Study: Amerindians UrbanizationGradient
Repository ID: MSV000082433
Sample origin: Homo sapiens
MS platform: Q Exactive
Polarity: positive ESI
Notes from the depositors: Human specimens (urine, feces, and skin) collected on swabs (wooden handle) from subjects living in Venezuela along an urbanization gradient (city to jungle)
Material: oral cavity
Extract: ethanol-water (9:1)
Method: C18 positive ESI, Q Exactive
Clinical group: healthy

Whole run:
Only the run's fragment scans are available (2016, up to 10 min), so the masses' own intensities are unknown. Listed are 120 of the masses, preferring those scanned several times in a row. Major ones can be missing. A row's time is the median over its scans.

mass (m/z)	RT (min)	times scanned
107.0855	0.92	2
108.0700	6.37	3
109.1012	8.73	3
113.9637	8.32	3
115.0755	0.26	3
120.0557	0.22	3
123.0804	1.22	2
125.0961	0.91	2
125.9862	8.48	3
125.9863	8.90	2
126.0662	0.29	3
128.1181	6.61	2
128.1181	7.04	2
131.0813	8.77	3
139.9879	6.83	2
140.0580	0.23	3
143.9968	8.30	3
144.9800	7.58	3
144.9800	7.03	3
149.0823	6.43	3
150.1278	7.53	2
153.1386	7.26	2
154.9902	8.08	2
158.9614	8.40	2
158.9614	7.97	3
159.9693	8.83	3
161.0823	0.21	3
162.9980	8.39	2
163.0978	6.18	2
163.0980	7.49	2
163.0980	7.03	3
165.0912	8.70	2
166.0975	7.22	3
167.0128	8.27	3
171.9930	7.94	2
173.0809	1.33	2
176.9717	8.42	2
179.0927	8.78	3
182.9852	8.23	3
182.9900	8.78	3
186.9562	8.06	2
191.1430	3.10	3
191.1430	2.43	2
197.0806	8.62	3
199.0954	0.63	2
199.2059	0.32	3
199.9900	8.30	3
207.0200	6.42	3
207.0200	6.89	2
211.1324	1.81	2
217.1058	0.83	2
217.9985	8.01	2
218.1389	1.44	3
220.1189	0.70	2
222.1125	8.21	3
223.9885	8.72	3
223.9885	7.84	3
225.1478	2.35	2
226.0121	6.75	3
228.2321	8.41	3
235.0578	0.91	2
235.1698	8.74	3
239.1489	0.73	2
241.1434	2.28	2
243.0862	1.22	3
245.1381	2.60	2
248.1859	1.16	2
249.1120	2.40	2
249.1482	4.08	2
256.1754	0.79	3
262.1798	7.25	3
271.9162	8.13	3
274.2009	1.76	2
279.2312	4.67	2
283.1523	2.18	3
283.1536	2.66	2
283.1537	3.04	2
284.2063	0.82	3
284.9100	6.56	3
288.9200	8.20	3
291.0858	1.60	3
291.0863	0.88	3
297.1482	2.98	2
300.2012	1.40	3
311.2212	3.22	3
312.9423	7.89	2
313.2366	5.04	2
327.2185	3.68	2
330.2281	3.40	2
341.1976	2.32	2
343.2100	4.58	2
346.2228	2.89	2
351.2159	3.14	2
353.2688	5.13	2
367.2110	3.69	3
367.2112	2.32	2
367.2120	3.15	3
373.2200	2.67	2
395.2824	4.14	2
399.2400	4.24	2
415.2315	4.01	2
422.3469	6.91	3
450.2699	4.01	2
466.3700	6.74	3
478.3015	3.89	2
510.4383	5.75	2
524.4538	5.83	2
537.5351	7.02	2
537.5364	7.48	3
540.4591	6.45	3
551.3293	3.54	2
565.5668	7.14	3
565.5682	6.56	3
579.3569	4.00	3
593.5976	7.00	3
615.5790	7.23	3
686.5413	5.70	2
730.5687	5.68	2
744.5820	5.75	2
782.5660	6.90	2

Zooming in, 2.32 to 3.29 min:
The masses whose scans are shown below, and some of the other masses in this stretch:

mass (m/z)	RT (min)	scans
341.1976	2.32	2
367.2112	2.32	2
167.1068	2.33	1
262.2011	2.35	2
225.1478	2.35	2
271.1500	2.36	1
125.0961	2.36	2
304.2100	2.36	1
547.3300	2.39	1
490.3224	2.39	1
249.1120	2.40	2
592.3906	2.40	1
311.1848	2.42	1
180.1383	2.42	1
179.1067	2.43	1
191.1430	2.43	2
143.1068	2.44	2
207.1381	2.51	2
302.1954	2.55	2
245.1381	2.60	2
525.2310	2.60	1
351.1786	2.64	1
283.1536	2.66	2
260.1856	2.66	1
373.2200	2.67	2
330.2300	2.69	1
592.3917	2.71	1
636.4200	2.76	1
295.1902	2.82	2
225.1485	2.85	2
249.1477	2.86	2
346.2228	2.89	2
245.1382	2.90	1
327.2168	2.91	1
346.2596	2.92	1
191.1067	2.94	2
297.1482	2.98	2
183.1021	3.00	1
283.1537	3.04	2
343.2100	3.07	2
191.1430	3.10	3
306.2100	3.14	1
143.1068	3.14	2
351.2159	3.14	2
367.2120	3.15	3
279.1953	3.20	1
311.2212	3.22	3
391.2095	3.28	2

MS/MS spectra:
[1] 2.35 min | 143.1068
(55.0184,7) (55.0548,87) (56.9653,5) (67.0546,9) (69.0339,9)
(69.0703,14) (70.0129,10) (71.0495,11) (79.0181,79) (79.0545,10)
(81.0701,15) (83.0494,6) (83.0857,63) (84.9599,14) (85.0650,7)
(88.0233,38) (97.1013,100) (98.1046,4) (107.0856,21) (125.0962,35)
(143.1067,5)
Likely formula C8H14O2 ([M+H]+, ion C8H15O2+).
Assigned peaks:
  143.1067 C8H15O2+ precursor
  107.0856 C8H11+
  97.1013 C7H13+
  85.0650 C5H9O+
  83.0857 C6H11+
  83.0494 C5H7O+
  81.0701 C6H9+
  79.0545 C6H7+
  71.0495 C4H7O+
  69.0703 C5H9+
  69.0339 C4H5O+
  67.0546 C5H7+
  55.0548 C4H7+
  55.0184 C3H3O+

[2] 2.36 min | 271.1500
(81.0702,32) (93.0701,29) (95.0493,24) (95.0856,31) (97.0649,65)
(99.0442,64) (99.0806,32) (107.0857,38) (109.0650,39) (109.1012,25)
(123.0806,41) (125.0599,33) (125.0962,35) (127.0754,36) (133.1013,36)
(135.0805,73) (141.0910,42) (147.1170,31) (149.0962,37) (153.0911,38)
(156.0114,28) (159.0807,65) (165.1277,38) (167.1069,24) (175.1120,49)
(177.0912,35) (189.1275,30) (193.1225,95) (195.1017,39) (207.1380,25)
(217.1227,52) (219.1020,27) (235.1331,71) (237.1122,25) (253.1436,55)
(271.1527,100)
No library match. No confident formula. Low-mass fragments fit 147.1170 C11H15+, 133.1013 C10H13+, 109.1012 C8H13+, 107.0857 C8H11+, 99.0806 C6H11O+, 95.0856 C7H11+, 93.0701 C7H9+, 81.0702 C6H9+.

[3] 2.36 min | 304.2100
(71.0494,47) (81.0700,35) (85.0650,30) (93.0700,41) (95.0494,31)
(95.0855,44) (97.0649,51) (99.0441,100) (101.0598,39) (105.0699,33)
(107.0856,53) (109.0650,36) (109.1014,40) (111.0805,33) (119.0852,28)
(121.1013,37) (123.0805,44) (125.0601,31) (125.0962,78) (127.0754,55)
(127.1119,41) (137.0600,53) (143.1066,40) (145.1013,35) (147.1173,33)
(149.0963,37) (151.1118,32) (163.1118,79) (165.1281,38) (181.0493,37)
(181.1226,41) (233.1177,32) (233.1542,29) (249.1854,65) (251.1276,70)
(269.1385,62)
Ion formula probably C15H30NO5+. A better scan would help confirm this.
Assigned peaks:
  233.1542 C15H21O2+
  165.1281 C11H17O+
  163.1118 C11H15O+
  151.1118 C10H15O+
  149.0963 C10H13O+
  147.1173 C11H15+
  145.1013 C11H13+
  143.1066 C8H15O2+
  137.0600 C8H9O2+
  127.1119 C8H15O+
  127.0754 C7H11O2+
  125.0601 C7H9O2+
  119.0852 C9H11+
  111.0805 C7H11O+
  109.1014 C8H13+
  109.0650 C7H9O+
  107.0856 C8H11+
  105.0699 C8H9+
  101.0598 C5H9O2+
  99.0441 C5H7O2+
  97.0649 C6H9O+
  95.0855 C7H11+
  95.0494 C6H7O+
  93.0700 C7H9+
  85.0650 C5H9O+
  81.0700 C6H9+
  71.0494 C4H7O+

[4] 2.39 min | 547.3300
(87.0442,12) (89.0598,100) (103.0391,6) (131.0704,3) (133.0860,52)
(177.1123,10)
[M+H]+ of C24H50O13, probably dodecaethylene glycol, OCCOCCOCCOCCOCCOCCOCCOCCOCCOCCOCCOCCO. Class: Organooxygen compounds.
Ranked candidates for C24H50O13 [M+H]+:
  dodecaethylene glycol, OCCOCCOCCOCCOCCOCCOCCOCCOCCOCCOCCOCCO 0.84
  something else 0.16
Assigned peaks:
  177.1123 C8H17O4+ (piece *CCOCCOCCOCCO)
  133.0860 C6H13O3+ (piece *CCOCCOCCO)
  103.0391 C4H7O3+
  89.0598 C4H9O2+ (piece *CCOCCO)
  87.0442 C4H7O2+

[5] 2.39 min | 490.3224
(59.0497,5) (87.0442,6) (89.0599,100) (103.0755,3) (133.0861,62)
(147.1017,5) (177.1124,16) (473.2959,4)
[M+NH4]+ of C21H44O11, probably COCCOCCOCCOCCOCCOCCOCCOCCOCCOCCO. Class: Organooxygen compounds.
Ranked candidates for C21H44O11 [M+NH4]+:
  COCCOCCOCCOCCOCCOCCOCCOCCOCCOCCO 0.72
  something else 0.28
Assigned peaks:
  177.1124 C8H17O4+
  147.1017 C7H15O3+ (piece *CCOCCOCCOC)
  133.0861 C6H13O3+
  89.0599 C4H9O2+
  87.0442 C4H7O2+
  59.0497 C3H7O+

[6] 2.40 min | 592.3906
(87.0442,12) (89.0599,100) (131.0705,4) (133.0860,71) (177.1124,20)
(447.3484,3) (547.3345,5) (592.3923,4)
Likely formula C26H54O13 ([M+NH4]+, ion C26H58NO13+). Class: Organooxygen compounds.
Ranked candidates for C26H54O13 [M+NH4]+:
  CCOCCOCCOCCOCCOCCOCCOCCOCCOCCOCCOCCOCCO 0.43
  OCCOCCOCCOCCOCCOCCCCOCCOCCOCCOCCOCCOCCO 0.05
  something else 0.52
Assigned peaks:
  592.3923 C26H58NO13+ precursor
  547.3345 C24H51O13+
  177.1124 C8H17O4+
  133.0860 C6H13O3+
  89.0599 C4H9O2+
  87.0442 C4H7O2+

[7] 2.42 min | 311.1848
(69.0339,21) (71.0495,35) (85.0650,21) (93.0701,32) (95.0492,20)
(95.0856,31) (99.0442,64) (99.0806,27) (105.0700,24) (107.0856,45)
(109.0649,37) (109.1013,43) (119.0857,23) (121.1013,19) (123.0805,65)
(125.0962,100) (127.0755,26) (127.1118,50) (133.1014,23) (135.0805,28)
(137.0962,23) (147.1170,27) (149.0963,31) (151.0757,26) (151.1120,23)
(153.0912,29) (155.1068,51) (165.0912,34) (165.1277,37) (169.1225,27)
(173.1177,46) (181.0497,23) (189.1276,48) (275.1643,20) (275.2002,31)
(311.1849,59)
Ion formula probably C17H27O5+.
Assigned peaks:
  311.1849 C17H27O5+ precursor
  275.1643 C17H23O3+
  189.1276 C13H17O+
  181.0497 C9H9O4+
  173.1177 C9H17O3+
  169.1225 C10H17O2+
  165.1277 C11H17O+
  165.0912 C10H13O2+
  155.1068 C9H15O2+
  153.0912 C9H13O2+
  151.1120 C10H15O+
  151.0757 C9H11O2+
  149.0963 C10H13O+
  147.1170 C11H15+
  137.0962 C9H13O+
  133.1014 C10H13+
  127.1118 C8H15O+
  127.0755 C7H11O2+
  119.0857 C9H11+
  109.1013 C8H13+
  109.0649 C7H9O+
  107.0856 C8H11+
  105.0700 C8H9+
  99.0806 C6H11O+
  99.0442 C5H7O2+
  95.0856 C7H11+
  95.0492 C6H7O+
  93.0701 C7H9+
  85.0650 C5H9O+
  71.0495 C4H7O+
  69.0339 C4H5O+

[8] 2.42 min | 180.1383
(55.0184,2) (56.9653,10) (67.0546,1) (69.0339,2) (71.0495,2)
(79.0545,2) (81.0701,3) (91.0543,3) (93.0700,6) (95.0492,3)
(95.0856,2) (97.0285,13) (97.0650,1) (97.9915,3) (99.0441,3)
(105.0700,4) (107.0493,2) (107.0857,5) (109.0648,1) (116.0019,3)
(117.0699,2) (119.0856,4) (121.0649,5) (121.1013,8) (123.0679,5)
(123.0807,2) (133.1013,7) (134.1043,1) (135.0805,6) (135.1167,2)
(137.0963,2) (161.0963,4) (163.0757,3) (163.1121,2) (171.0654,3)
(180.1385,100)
Ion formula C11H18NO+; adduct and structure open.
Assigned peaks:
  180.1385 C11H18NO+ precursor
  163.1121 C11H15O+
  137.0963 C9H13O+
  135.1167 C10H15+
  133.1013 C10H13+
  121.0649 C8H9O+
  119.0856 C9H11+
  117.0699 C9H9+
  109.0648 C7H9O+
  107.0857 C8H11+
  107.0493 C7H7O+
  105.0700 C8H9+
  97.0650 C6H9O+
  95.0856 C7H11+
  95.0492 C6H7O+
  93.0700 C7H9+
  91.0543 C7H7+
  81.0701 C6H9+
  79.0545 C6H7+
  71.0495 C4H7O+
  69.0339 C4H5O+
  67.0546 C5H7+
  55.0184 C3H3O+

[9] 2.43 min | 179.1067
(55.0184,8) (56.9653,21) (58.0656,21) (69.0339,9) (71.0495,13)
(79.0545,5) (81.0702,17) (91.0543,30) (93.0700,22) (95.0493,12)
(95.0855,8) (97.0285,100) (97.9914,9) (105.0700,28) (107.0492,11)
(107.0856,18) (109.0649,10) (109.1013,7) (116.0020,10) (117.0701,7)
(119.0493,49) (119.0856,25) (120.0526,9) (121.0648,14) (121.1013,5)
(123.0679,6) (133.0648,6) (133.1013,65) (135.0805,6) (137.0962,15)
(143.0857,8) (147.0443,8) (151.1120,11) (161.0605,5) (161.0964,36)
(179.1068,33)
Likely formula C11H14O2 ([M+H]+, ion C11H15O2+).
Assigned peaks:
  179.1068 C11H15O2+ precursor
  161.0964 C11H13O+
  151.1120 C10H15O+
  143.0857 C11H11+
  137.0962 C9H13O+
  133.1013 C10H13+
  133.0648 C9H9O+
  121.0648 C8H9O+
  119.0856 C9H11+
  119.0493 C8H7O+
  117.0701 C9H9+
  109.1013 C8H13+
  109.0649 C7H9O+
  107.0856 C8H11+
  107.0492 C7H7O+
  105.0700 C8H9+
  97.0285 C5H5O2+
  95.0855 C7H11+
  95.0493 C6H7O+
  93.0700 C7H9+
  91.0543 C7H7+
  81.0702 C6H9+
  79.0545 C6H7+
  71.0495 C4H7O+
  69.0339 C4H5O+
  55.0184 C3H3O+

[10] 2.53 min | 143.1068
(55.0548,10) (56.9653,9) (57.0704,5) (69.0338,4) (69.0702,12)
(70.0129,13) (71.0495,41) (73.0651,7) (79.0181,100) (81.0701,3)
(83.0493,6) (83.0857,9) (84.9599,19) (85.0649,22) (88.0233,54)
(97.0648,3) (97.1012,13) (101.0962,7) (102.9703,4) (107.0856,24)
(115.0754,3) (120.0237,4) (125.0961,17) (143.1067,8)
Likely formula C8H14O2 ([M+H]+, ion C8H15O2+). Some main peaks are unassigned, so the spectrum may be mixed.

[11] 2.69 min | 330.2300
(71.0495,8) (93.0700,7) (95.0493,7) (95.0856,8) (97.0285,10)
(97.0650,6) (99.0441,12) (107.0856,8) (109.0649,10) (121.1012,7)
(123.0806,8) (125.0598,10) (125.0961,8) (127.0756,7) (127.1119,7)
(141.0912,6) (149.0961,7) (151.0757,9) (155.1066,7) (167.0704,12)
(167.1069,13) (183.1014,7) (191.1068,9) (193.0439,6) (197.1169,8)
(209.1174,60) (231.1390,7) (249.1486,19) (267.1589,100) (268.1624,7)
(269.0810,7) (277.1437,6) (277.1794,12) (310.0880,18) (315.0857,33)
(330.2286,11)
Likely formula C17H28O5 ([M+NH4]+, ion C17H32NO5+).
Ranked candidates for C17H28O5 [M+NH4]+:
  Arteether, CCOC1OC2OC3(C)CCC4C(C)CCC(C1C)C24OO3 0.22
  something else 0.78
Assigned peaks:
  330.2286 C17H32NO5+ precursor
  277.1794 C17H25O3+
  267.1589 C15H23O4+
  249.1486 C15H21O3+
  231.1390 C15H19O2+
  197.1169 C11H17O3+
  183.1014 C10H15O3+
  167.1069 C10H15O2+
  167.0704 C9H11O3+
  155.1066 C9H15O2+
  151.0757 C9H11O2+
  149.0961 C10H13O+
  141.0912 C8H13O2+
  127.1119 C8H15O+
  127.0756 C7H11O2+
  125.0598 C7H9O2+
  109.0649 C7H9O+
  107.0856 C8H11+
  99.0441 C5H7O2+
  97.0650 C6H9O+
  97.0285 C5H5O2+
  95.0856 C7H11+
  95.0493 C6H7O+
  93.0700 C7H9+
  71.0495 C4H7O+

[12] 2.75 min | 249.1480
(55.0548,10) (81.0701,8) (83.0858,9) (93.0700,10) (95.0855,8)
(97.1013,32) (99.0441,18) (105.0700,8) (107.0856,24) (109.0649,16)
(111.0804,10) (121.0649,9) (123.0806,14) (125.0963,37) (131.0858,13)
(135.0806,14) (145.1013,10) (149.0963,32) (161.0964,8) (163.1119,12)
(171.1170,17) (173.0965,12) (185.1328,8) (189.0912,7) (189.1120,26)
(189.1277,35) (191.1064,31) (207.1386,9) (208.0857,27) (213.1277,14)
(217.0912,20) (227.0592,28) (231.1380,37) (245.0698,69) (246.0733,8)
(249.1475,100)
Ion formula C15H21O3+; adduct and structure open.
Assigned peaks:
  249.1475 C15H21O3+ precursor
  231.1380 C15H19O2+
  213.1277 C15H17O+
  207.1386 C13H19O2+
  191.1064 C12H15O2+
  189.1277 C13H17O+
  189.0912 C12H13O2+
  185.1328 C14H17+
  173.0965 C12H13O+
  171.1170 C13H15+
  163.1119 C11H15O+
  161.0964 C11H13O+
  149.0963 C10H13O+
  145.1013 C11H13+
  131.0858 C10H11+
  121.0649 C8H9O+
  111.0804 C7H11O+
  109.0649 C7H9O+
  107.0856 C8H11+
  105.0700 C8H9+
  99.0441 C5H7O2+
  97.1013 C7H13+
  95.0855 C7H11+
  93.0700 C7H9+
  83.0858 C6H11+
  81.0701 C6H9+
  55.0548 C4H7+

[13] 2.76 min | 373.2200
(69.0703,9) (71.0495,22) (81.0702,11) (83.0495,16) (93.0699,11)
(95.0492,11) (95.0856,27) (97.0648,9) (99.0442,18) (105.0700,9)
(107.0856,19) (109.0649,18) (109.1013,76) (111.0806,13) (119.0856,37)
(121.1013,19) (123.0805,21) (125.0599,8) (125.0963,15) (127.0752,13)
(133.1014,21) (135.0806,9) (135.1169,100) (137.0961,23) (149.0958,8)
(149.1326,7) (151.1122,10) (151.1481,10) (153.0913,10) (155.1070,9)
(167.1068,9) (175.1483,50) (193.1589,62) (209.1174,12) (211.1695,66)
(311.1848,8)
Likely formula C19H32O7 ([M+H]+, ion C19H33O7+). Class: Fatty Acyls.
Ranked candidates for C19H32O7 [M+H]+:
  CC1=CC(=O)CC(C)(C)C1CCC(C)OC1OC(CO)C(O)C(O)C1O 0.12
  something else 0.88
Assigned peaks:
  311.1848 C17H27O5+
  211.1695 C13H23O2+
  209.1174 C12H17O3+
  193.1589 C13H21O+
  175.1483 C13H19+
  167.1068 C10H15O2+
  155.1070 C9H15O2+
  153.0913 C9H13O2+
  151.1481 C11H19+
  151.1122 C10H15O+
  149.1326 C11H17+
  149.0958 C10H13O+
  137.0961 C9H13O+
  135.1169 C10H15+
  133.1014 C10H13+
  127.0752 C7H11O2+
  125.0599 C7H9O2+
  119.0856 C9H11+
  111.0806 C7H11O+
  109.1013 C8H13+
  109.0649 C7H9O+
  107.0856 C8H11+
  105.0700 C8H9+
  99.0442 C5H7O2+
  97.0648 C6H9O+
  95.0856 C7H11+
  95.0492 C6H7O+
  93.0699 C7H9+
  83.0495 C5H7O+
  81.0702 C6H9+
  71.0495 C4H7O+
  69.0703 C5H9+

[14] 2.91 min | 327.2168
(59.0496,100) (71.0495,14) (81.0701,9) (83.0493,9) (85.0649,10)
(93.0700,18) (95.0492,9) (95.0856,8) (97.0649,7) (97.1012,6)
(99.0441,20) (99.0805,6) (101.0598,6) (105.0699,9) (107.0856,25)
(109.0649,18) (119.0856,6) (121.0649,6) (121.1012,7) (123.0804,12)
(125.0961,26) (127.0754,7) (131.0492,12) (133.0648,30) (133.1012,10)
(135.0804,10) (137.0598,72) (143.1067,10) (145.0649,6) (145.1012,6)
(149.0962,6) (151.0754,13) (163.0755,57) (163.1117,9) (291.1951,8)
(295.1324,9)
Likely formula C18H30O5 ([M+H]+, ion C18H31O5+).
Assigned peaks:
  291.1951 C18H27O3+
  163.1117 C11H15O+
  163.0755 C10H11O2+
  151.0754 C9H11O2+
  149.0962 C10H13O+
  145.1012 C11H13+
  145.0649 C10H9O+
  143.1067 C8H15O2+
  137.0598 C8H9O2+
  133.1012 C10H13+
  133.0648 C9H9O+
  131.0492 C9H7O+
  127.0754 C7H11O2+
  121.0649 C8H9O+
  119.0856 C9H11+
  109.0649 C7H9O+
  107.0856 C8H11+
  105.0699 C8H9+
  101.0598 C5H9O2+
  99.0805 C6H11O+
  99.0441 C5H7O2+
  97.1012 C7H13+
  97.0649 C6H9O+
  95.0856 C7H11+
  95.0492 C6H7O+
  93.0700 C7H9+
  85.0649 C5H9O+
  83.0493 C5H7O+
  81.0701 C6H9+
  71.0495 C4H7O+
  59.0496 C3H7O+

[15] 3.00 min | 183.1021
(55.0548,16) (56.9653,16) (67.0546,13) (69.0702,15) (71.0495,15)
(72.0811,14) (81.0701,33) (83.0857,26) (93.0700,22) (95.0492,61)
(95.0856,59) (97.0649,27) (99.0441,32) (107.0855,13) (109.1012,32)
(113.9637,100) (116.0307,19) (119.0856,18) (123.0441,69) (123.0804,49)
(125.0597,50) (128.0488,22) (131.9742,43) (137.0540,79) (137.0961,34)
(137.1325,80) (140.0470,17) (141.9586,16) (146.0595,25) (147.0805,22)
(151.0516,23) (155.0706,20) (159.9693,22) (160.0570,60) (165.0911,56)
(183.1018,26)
Ion formula C10H15O3+; adduct and structure open.
Assigned peaks:
  183.1018 C10H15O3+ precursor
  165.0911 C10H13O2+
  155.0706 C8H11O3+
  147.0805 C10H11O+
  140.0470 C7H8O3+•
  137.0961 C9H13O+
  125.0597 C7H9O2+
  123.0441 C7H7O2+
  119.0856 C9H11+
  109.1012 C8H13+
  107.0855 C8H11+
  99.0441 C5H7O2+
  97.0649 C6H9O+
  95.0856 C7H11+
  95.0492 C6H7O+
  93.0700 C7H9+
  83.0857 C6H11+
  81.0701 C6H9+
  71.0495 C4H7O+
  69.0702 C5H9+
  67.0546 C5H7+
  55.0548 C4H7+

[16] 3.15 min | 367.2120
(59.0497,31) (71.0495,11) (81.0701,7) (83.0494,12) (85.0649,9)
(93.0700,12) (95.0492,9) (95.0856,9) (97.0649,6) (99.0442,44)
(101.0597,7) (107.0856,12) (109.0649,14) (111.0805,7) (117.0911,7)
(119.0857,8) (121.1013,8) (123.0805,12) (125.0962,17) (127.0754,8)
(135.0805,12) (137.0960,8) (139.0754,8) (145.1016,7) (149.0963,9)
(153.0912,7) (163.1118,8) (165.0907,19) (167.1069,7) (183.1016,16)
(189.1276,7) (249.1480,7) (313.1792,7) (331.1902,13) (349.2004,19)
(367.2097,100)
Ion formula C20H31O6+; adduct and structure open. A better scan would help confirm this.
Assigned peaks:
  367.2097 C20H31O6+ precursor
  349.2004 C20H29O5+
  331.1902 C20H27O4+
  313.1792 C20H25O3+
  249.1480 C15H21O3+
  189.1276 C13H17O+
  183.1016 C10H15O3+
  167.1069 C10H15O2+
  165.0907 C10H13O2+
  163.1118 C11H15O+
  153.0912 C9H13O2+
  149.0963 C10H13O+
  145.1016 C11H13+
  139.0754 C8H11O2+
  137.0960 C9H13O+
  127.0754 C7H11O2+
  119.0857 C9H11+
  117.0911 C6H13O2+
  111.0805 C7H11O+
  109.0649 C7H9O+
  107.0856 C8H11+
  101.0597 C5H9O2+
  99.0442 C5H7O2+
  97.0649 C6H9O+
  95.0856 C7H11+
  95.0492 C6H7O+
  93.0700 C7H9+
  85.0649 C5H9O+
  83.0494 C5H7O+
  81.0701 C6H9+
  71.0495 C4H7O+
  59.0497 C3H7O+

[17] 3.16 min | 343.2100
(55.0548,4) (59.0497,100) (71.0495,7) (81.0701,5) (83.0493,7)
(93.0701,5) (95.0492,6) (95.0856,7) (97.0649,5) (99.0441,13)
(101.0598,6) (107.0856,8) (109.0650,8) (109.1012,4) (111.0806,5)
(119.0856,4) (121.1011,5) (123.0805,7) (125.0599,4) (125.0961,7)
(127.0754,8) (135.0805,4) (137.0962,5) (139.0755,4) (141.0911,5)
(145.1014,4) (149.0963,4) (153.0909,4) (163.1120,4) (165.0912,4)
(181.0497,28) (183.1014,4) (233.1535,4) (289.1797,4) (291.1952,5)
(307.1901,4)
Likely formula C18H30O6 ([M+H]+, ion C18H31O6+).
Assigned peaks:
  289.1797 C18H25O3+
  183.1014 C10H15O3+
  181.0497 C9H9O4+
  163.1120 C11H15O+
  153.0909 C9H13O2+
  149.0963 C10H13O+
  141.0911 C8H13O2+
  137.0962 C9H13O+
  127.0754 C7H11O2+
  125.0599 C7H9O2+
  119.0856 C9H11+
  111.0806 C7H11O+
  109.1012 C8H13+
  109.0650 C7H9O+
  107.0856 C8H11+
  101.0598 C5H9O2+
  99.0441 C5H7O2+
  97.0649 C6H9O+
  95.0856 C7H11+
  95.0492 C6H7O+
  93.0701 C7H9+
  83.0493 C5H7O+
  81.0701 C6H9+
  71.0495 C4H7O+
  59.0497 C3H7O+

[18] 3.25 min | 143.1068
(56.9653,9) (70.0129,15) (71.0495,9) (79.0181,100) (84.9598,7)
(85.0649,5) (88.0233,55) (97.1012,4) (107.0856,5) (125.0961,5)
Likely formula C8H14O2 ([M+H]+, ion C8H15O2+). Some main peaks are unassigned, so the spectrum may be mixed.

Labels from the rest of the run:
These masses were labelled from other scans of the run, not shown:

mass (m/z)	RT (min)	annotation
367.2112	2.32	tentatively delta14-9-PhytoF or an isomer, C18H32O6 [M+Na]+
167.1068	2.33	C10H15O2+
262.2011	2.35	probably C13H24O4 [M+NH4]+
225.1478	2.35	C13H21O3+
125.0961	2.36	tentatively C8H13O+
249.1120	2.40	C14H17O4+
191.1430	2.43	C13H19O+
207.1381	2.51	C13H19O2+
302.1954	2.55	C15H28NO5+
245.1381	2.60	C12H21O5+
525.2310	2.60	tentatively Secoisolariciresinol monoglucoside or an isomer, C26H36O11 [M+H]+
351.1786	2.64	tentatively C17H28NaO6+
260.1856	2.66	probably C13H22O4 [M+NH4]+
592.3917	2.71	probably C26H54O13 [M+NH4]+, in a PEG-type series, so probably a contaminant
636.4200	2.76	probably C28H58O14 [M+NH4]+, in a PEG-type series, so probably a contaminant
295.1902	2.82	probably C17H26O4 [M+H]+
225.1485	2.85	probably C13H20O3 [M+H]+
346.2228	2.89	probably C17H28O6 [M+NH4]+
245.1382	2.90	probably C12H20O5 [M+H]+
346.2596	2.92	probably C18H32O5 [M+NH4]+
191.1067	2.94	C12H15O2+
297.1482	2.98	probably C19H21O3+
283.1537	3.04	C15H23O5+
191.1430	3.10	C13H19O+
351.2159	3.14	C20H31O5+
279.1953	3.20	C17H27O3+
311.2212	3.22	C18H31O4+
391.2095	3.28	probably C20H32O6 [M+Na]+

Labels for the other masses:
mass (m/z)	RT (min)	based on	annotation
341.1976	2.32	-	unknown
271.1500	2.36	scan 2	unknown
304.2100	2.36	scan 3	tentatively C15H30NO5+
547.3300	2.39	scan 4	likely dodecaethylene glycol, C24H50O13 [M+H]+, usually a lab contaminant
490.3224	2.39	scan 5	likely COCCOCCOCCOCCOCCOCCOCCOCCOCCOCCO, C21H44O11 [M+NH4]+, usually a lab contaminant
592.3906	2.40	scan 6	probably C26H54O13 [M+NH4]+, in a PEG-type series, so probably a contaminant
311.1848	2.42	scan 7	tentatively C17H27O5+
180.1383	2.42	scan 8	C11H18NO+
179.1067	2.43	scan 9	probably C11H14O2 [M+H]+
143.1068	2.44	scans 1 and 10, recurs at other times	probably C8H14O2 [M+H]+ (perhaps background, or a peak's tail)
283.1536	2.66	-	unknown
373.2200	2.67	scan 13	probably C19H32O7 [M+H]+
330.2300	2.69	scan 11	probably C17H28O5 [M+NH4]+
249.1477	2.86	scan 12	C15H21O3+
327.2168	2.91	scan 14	probably C18H30O5 [M+H]+
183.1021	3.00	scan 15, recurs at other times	C10H15O3+ (perhaps background, or a peak's tail)
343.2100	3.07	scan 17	probably C18H30O6 [M+H]+
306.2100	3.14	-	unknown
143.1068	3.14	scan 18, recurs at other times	probably C8H14O2 [M+H]+ (the spectrum may be mixed) (perhaps background, or a peak's tail)
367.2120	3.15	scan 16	probably C20H31O6+